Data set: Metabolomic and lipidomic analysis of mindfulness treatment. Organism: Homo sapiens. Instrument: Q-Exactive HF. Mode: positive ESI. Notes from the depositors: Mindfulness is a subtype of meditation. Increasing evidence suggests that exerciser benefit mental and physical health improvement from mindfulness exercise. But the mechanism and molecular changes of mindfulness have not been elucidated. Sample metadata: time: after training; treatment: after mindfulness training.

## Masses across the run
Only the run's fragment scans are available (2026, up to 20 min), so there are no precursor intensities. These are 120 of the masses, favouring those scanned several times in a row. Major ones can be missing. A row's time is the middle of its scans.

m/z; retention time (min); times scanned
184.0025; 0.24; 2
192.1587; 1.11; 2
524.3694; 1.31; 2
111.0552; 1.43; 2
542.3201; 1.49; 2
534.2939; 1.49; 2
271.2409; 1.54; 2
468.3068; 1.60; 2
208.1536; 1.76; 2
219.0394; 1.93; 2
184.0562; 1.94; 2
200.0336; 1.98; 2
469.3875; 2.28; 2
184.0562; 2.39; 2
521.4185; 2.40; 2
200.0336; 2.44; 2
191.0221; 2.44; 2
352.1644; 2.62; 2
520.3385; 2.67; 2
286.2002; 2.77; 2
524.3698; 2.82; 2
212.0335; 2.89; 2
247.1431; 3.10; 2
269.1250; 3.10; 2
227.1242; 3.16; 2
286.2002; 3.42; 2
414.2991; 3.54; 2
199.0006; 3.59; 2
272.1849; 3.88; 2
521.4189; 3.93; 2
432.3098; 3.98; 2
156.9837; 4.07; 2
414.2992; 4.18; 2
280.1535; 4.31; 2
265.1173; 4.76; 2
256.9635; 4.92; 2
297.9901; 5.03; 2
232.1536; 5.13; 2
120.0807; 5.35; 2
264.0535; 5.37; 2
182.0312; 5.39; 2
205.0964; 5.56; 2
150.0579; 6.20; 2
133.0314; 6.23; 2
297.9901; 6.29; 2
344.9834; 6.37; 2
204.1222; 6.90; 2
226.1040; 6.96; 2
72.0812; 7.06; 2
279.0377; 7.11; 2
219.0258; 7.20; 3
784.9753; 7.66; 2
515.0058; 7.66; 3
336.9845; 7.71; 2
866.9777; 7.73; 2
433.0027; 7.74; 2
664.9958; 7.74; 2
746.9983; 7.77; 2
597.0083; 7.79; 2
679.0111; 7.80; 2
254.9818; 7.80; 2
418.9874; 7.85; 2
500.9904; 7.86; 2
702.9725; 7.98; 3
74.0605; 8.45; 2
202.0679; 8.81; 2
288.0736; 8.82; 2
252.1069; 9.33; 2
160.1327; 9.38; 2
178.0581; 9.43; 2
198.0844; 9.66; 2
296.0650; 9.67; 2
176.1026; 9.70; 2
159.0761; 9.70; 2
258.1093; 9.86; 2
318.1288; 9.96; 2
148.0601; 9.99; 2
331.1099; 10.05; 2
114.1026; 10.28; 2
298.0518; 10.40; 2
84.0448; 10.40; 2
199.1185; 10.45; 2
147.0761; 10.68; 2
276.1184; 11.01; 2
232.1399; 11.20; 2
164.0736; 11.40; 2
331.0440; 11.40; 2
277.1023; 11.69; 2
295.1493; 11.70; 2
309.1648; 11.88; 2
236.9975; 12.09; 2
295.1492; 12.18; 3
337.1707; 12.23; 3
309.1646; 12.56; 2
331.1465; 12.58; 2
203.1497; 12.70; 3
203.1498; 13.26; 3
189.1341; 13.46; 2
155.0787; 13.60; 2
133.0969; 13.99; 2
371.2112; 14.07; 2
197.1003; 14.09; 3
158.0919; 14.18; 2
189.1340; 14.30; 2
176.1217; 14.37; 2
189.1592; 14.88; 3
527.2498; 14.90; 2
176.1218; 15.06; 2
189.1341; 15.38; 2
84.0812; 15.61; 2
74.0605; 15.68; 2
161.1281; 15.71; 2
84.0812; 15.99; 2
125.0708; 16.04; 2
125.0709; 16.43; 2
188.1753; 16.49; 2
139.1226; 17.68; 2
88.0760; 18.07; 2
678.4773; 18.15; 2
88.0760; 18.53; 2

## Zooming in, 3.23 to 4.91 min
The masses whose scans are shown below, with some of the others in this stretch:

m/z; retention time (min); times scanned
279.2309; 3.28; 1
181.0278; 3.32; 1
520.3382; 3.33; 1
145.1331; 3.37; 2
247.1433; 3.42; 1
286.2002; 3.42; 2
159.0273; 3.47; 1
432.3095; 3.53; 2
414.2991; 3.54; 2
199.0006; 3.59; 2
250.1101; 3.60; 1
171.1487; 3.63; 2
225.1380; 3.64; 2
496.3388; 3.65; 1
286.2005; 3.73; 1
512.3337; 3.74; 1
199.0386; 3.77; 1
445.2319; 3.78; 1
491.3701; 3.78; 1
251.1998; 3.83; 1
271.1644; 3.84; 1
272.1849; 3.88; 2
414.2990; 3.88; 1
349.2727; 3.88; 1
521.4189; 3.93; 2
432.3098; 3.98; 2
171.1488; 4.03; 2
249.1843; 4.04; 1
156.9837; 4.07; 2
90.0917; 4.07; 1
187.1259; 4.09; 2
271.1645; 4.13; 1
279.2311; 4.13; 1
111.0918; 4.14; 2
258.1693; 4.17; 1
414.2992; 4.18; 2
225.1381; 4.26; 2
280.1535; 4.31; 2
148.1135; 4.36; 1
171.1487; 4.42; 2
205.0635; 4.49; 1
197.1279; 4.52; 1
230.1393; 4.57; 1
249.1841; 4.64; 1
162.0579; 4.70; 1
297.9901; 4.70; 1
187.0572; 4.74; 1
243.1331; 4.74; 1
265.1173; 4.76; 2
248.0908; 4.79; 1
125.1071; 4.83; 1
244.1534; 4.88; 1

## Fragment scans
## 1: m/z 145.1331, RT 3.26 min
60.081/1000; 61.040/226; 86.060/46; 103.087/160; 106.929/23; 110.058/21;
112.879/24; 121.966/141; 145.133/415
Losses from the precursor: C3H6 to 103.087. Assigned product ions: 103.087 C4H11N2O+, 86.060 C4H8NO+, 60.081 C3H10N+. [M+H]+ of C7H16N2O; a weak lead is 1,3-Dipropan-2-ylurea, CC(C)NC(=O)NC(C)C or something close to it. Likely class: Organic carbonic acids and derivatives.
Structure candidates for C7H16N2O [M+H]+, most likely first: 1,3-Dipropan-2-ylurea, CC(C)NC(=O)NC(C)C, p=40%; something else, p=60%

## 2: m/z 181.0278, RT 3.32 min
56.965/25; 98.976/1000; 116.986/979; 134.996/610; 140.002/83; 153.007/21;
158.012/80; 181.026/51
Reads as calcium adduct ion (CaC6H9N2O2+).

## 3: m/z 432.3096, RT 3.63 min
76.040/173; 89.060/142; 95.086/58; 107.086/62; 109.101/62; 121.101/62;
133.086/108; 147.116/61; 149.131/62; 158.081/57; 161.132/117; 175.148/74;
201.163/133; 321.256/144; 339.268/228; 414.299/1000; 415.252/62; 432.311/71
Peaks explained: 339.268 C24H35O+, 201.163 C15H21+, 161.132 C12H17+, 76.040 C2H6NO2+. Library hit: Glycoursodeoxycholic acid; C26H43NO5; [M+H-H2O]+; CC(CCC(=O)NCC(=O)O)C1CCC2C3C(O)CC4CC(O)CCC4(C)C3CCC12C. Compound class: Lipids and lipid-like molecules > Steroids and steroid derivatives.

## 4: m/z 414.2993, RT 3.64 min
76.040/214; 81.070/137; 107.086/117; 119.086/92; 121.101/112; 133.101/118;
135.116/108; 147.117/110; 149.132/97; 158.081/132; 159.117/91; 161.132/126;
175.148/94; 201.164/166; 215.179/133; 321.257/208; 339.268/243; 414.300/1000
Comes out with scan 3, and together they fit one molecule, C26H43NO5, as [M+H-H2O]+ there and [M+H-2H2O]+ here. That would make the ion C26H40NO3+.

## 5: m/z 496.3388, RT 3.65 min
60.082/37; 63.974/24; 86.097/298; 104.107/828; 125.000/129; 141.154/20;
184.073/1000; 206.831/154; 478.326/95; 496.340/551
Peaks explained: 184.073 C5H15NO4P+, 104.107 C5H14NO+, 86.097 C5H12N+. [M+H]+ of LPC 16:0, C24H50NO7P (rule-based lipid annotation).

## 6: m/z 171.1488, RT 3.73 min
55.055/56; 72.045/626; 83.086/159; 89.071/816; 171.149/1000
Assigned ions: 89.071 C3H9N2O+, 72.045 C3H6NO+. Likely formula C9H18N2O ([M+H]+, ion C9H19N2O+).
Structure candidates for C9H18N2O [M+H]+, most likely first: 3-Cyclohexyl-1,1-dimethylurea, CN(C)C(=O)NC1CCCCC1, p=28%; something else, p=72%

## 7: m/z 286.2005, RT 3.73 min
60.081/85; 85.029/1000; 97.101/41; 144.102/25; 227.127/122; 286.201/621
Fragment formulas: 227.127 C12H19O4+, 85.029 C4H5O2+. Composition C15H28NO4+; not identified further. Likely class: Fatty Acyls.

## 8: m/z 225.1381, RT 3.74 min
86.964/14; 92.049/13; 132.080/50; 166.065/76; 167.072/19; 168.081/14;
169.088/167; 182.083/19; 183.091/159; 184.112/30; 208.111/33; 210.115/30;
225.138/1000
Assigned ions: 183.091 C12H11N2+, 166.065 C12H8N+. Likely formula C15H16N2 ([M+H]+, ion C15H17N2+).

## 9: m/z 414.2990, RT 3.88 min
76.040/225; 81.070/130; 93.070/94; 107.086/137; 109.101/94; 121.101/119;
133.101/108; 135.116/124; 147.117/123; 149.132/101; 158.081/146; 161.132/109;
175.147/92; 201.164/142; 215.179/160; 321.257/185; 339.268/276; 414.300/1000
Fragments: 339.268 C24H35O+, 321.257 C24H33+, 215.179 C16H23+, 201.164 C15H21+, 158.081 C7H12NO3+, 76.040 C2H6NO2+. Composition C26H40NO3+; not identified further. Likely class: Steroids and steroid derivatives.

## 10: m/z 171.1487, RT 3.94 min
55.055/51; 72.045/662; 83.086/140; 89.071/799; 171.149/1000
Assigned ions: 89.071 C3H9N2O+, 83.086 C6H11+, 72.045 C3H6NO+. Likely formula C9H18N2O ([M+H]+, ion C9H19N2O+).
Structure candidates for C9H18N2O [M+H]+, most likely first: 3-Cyclohexyl-1,1-dimethylurea, CN(C)C(=O)NC1CCCCC1, p=28%; something else, p=72%

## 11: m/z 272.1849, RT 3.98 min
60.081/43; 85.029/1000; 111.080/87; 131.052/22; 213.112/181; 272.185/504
Assigned ions: 213.112 C11H17O4+, 111.080 C7H11O+, 85.029 C4H5O2+, 60.081 C3H10N+. acylcarnitine; CAR 7:1; C14H25NO4; [M+H]+. Double-bond position and branching are not determined.

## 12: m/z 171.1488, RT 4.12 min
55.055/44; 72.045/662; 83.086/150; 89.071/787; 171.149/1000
Fragments: 89.071 C3H9N2O+, 83.086 C6H11+, 72.045 C3H6NO+. Likely formula C9H18N2O ([M+H]+, ion C9H19N2O+).
Structure candidates for C9H18N2O [M+H]+, most likely first: 3-Cyclohexyl-1,1-dimethylurea, CN(C)C(=O)NC1CCCCC1, p=28%; something else, p=72%

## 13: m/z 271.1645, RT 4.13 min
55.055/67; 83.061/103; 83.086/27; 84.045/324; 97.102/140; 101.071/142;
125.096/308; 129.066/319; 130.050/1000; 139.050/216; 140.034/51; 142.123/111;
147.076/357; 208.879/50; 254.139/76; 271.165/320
Fragments: 147.076 C5H11N2O3+, 130.050 C5H8NO3+, 129.066 C5H9N2O2+, 125.096 C8H13O+, 101.071 C4H9N2O+, 84.045 C4H6NO+. Lipid FA 8:1 amide of glutamine (C13H22N2O4, [M+H]+), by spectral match. Class: N-acyl amide.

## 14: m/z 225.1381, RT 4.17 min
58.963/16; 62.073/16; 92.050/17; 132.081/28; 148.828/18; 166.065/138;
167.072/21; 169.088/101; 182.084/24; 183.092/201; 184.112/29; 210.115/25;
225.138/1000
Likely formula C15H16N2 ([M+H]+, ion C15H17N2+).

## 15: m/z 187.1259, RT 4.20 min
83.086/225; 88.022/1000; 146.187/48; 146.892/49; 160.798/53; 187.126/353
Assigned ions: 88.022 C3H6NS+, 83.086 C6H11+. Likely formula C9H18N2S ([M+H]+, ion C9H19N2S+).
Structure candidates for C9H18N2S [M+H]+, most likely first: 3-cyclohexyl-1,1-dimethylthiourea, CN(C)C(=S)NC1CCCCC1, p=23%; 3-butyl-2,3,6,7-tetrahydro-1,4-thiazepin-5-amine, CCCCC1CSCCC(N)=N1, p=4%; something else, p=73%

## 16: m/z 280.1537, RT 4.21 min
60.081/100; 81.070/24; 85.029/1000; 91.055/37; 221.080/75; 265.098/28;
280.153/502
Peaks explained: 221.080 C12H13O4+, 85.029 C4H5O2+, 60.081 C3H10N+. Composition C15H22NO4+; not identified further. Likely class: Fatty Acyls.

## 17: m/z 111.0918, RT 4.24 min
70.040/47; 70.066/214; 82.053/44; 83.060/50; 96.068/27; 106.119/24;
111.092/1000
Assigned ions: 83.060 C4H7N2+, 70.066 C4H8N+. Composition C6H11N2+; not identified further.

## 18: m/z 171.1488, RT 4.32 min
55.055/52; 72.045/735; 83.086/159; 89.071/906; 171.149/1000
Assigned ions: 89.071 C3H9N2O+, 72.045 C3H6NO+. Likely formula C9H18N2O ([M+H]+, ion C9H19N2O+).
Structure candidates for C9H18N2O [M+H]+, most likely first: 3-Cyclohexyl-1,1-dimethylurea, CN(C)C(=O)NC1CCCCC1, p=28%; something else, p=72%

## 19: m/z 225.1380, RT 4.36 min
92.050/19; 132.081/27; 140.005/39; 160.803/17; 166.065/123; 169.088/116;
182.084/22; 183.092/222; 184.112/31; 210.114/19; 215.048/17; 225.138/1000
Fragment formulas: 184.112 C13H14N+, 183.092 C12H11N2+, 166.065 C12H8N+, 132.081 C9H10N+. Likely formula C15H16N2 ([M+H]+, ion C15H17N2+).

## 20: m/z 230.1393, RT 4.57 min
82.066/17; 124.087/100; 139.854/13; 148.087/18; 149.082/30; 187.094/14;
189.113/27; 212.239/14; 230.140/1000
Assigned ions: 189.113 C10H13N4+, 149.082 C7H9N4+, 148.087 C8H10N3+, 124.087 C6H10N3+, 82.066 C5H8N+. Composition C12H16N5+; not identified further. Likely class: Diazines.

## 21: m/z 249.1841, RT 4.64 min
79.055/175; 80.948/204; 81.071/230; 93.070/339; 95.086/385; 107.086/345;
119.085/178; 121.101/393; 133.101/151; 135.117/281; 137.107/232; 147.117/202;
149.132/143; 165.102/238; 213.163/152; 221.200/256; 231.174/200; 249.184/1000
Fragment formulas: 121.101 C9H13+, 107.086 C8H11+, 95.086 C7H11+, 93.070 C7H9+. Composition C16H25O2+; not identified further.

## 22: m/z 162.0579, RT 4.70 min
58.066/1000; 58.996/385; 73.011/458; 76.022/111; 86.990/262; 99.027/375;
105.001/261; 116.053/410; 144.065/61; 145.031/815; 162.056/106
Likely formula C6H11NO2S ([M+H]+, ion C6H12NO2S+). Likely class: Carboxylic acids and derivatives.
Structure candidates for C6H11NO2S [M+H]+, most likely first: CC1(C)NC(C(=O)O)CS1, p=36%; 2-ethyl-1,3-thiazolidine-4-carboxylic acid, CCC1NC(C(=O)O)CS1, p=16%; something else, p=48%

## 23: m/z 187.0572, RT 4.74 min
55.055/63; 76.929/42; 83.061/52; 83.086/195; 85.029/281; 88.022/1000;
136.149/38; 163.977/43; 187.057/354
Not annotated.

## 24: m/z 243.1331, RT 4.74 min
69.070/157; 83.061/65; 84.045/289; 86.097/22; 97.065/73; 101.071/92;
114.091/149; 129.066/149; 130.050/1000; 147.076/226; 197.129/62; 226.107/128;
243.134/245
Fragment formulas: 130.050 C5H8NO3+, 84.045 C4H6NO+. Likely formula C11H18N2O4 ([M+H]+, ion C11H19N2O4+). Likely class: Carboxylic acids and derivatives.

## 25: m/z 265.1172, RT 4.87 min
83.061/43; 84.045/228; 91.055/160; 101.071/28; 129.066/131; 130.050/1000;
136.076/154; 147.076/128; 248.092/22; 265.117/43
Fragments: 130.050 C5H8NO3+, 91.055 C7H7+, 84.045 C4H6NO+. Putatively Phenylacetylglutamine (C13H16N2O4, [M+H]+): N(=C(O)Cc1ccccc1)C(CCC(=N)O)C(=O)O A positional isomer or stereoisomer could give the same spectrum. (Organic acids and derivatives > Carboxylic acids and derivatives)

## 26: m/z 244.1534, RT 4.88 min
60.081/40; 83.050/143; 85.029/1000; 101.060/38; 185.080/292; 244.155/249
Neutral losses: C3H9N (trimethylamine) to 185.080. Characteristic ions: 85.029 acylcarnitine marker, 60.081 protonated trimethylamine. CAR 5:1, C12H22NO4, [M]+ (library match). The chain is known only by its carbons and double bonds. Class: acylcarnitine.

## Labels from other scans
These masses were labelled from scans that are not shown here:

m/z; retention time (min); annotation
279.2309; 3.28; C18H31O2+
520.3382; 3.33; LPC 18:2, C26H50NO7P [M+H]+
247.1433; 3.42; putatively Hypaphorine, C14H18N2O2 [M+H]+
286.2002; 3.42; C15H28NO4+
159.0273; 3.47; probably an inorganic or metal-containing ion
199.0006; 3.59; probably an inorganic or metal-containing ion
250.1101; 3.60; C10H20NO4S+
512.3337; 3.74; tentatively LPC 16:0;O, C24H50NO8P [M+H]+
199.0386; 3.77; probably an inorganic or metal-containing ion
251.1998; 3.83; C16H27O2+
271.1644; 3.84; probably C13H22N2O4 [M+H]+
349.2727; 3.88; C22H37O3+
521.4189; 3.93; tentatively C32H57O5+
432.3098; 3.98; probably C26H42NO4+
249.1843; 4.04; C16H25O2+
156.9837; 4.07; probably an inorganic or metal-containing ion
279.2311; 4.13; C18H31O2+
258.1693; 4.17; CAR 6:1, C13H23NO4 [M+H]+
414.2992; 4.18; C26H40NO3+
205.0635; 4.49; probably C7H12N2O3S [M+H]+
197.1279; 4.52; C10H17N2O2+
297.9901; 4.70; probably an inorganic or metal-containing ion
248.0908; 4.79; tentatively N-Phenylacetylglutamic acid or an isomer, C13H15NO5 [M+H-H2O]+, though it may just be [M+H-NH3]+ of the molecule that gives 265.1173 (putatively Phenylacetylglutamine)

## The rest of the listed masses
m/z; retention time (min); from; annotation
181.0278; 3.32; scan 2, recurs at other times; probably a calcium adduct ion (perhaps background, or a peak's tail)
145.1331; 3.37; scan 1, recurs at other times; tentatively 1,3-Dipropan-2-ylurea or an isomer, C7H16N2O [M+H]+, usually a lab contaminant (perhaps background, or a peak's tail)
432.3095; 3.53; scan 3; putatively Glycoursodeoxycholic acid, C26H43NO5 [M+H-H2O]+
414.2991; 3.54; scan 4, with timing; probably [M+H-2H2O]+ of the molecule that gives 432.3095 (putatively Glycoursodeoxycholic acid)
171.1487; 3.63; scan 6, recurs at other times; probably C9H18N2O [M+H]+ (perhaps background, or a peak's tail)
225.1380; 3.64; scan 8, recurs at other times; probably C15H16N2 [M+H]+ (perhaps background, or a peak's tail)
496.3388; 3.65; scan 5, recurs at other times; LPC 16:0, C24H50NO7P [M+H]+ (perhaps background, or a peak's tail)
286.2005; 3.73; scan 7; C15H28NO4+
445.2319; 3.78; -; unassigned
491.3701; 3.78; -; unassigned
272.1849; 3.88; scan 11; CAR 7:1, C14H25NO4 [M+H]+
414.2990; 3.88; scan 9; C26H40NO3+
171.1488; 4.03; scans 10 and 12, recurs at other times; probably C9H18N2O [M+H]+ (perhaps background, or a peak's tail)
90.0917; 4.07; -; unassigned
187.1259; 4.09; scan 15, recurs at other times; probably C9H18N2S [M+H]+ (perhaps background, or a peak's tail)
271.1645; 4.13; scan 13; putatively FA 8:1 amide of glutamine, C13H22N2O4 [M+H]+
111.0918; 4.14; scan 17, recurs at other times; C6H11N2+ (perhaps background, or a peak's tail)
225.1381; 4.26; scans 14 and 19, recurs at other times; probably C15H16N2 [M+H]+ (perhaps background, or a peak's tail)
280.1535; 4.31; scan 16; C15H22NO4+
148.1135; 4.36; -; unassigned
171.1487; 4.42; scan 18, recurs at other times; probably C9H18N2O [M+H]+ (perhaps background, or a peak's tail)
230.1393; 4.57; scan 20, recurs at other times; C12H16N5+ (perhaps background, or a peak's tail)
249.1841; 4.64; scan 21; C16H25O2+
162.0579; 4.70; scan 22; probably C6H11NO2S [M+H]+
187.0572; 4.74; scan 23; unassigned
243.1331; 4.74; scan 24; probably C11H18N2O4 [M+H]+
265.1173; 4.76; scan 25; putatively Phenylacetylglutamine, C13H16N2O4 [M+H]+
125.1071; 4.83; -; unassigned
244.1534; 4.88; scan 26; putatively CAR 5:1, C12H22NO4 [M]+

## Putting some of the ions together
- At 3.53 min, 2 masses probably come from one molecule, putatively Glycoursodeoxycholic acid (C26H43NO5): 432.3095 [M+H-H2O]+ and 414.2991 [M+H-2H2O]+.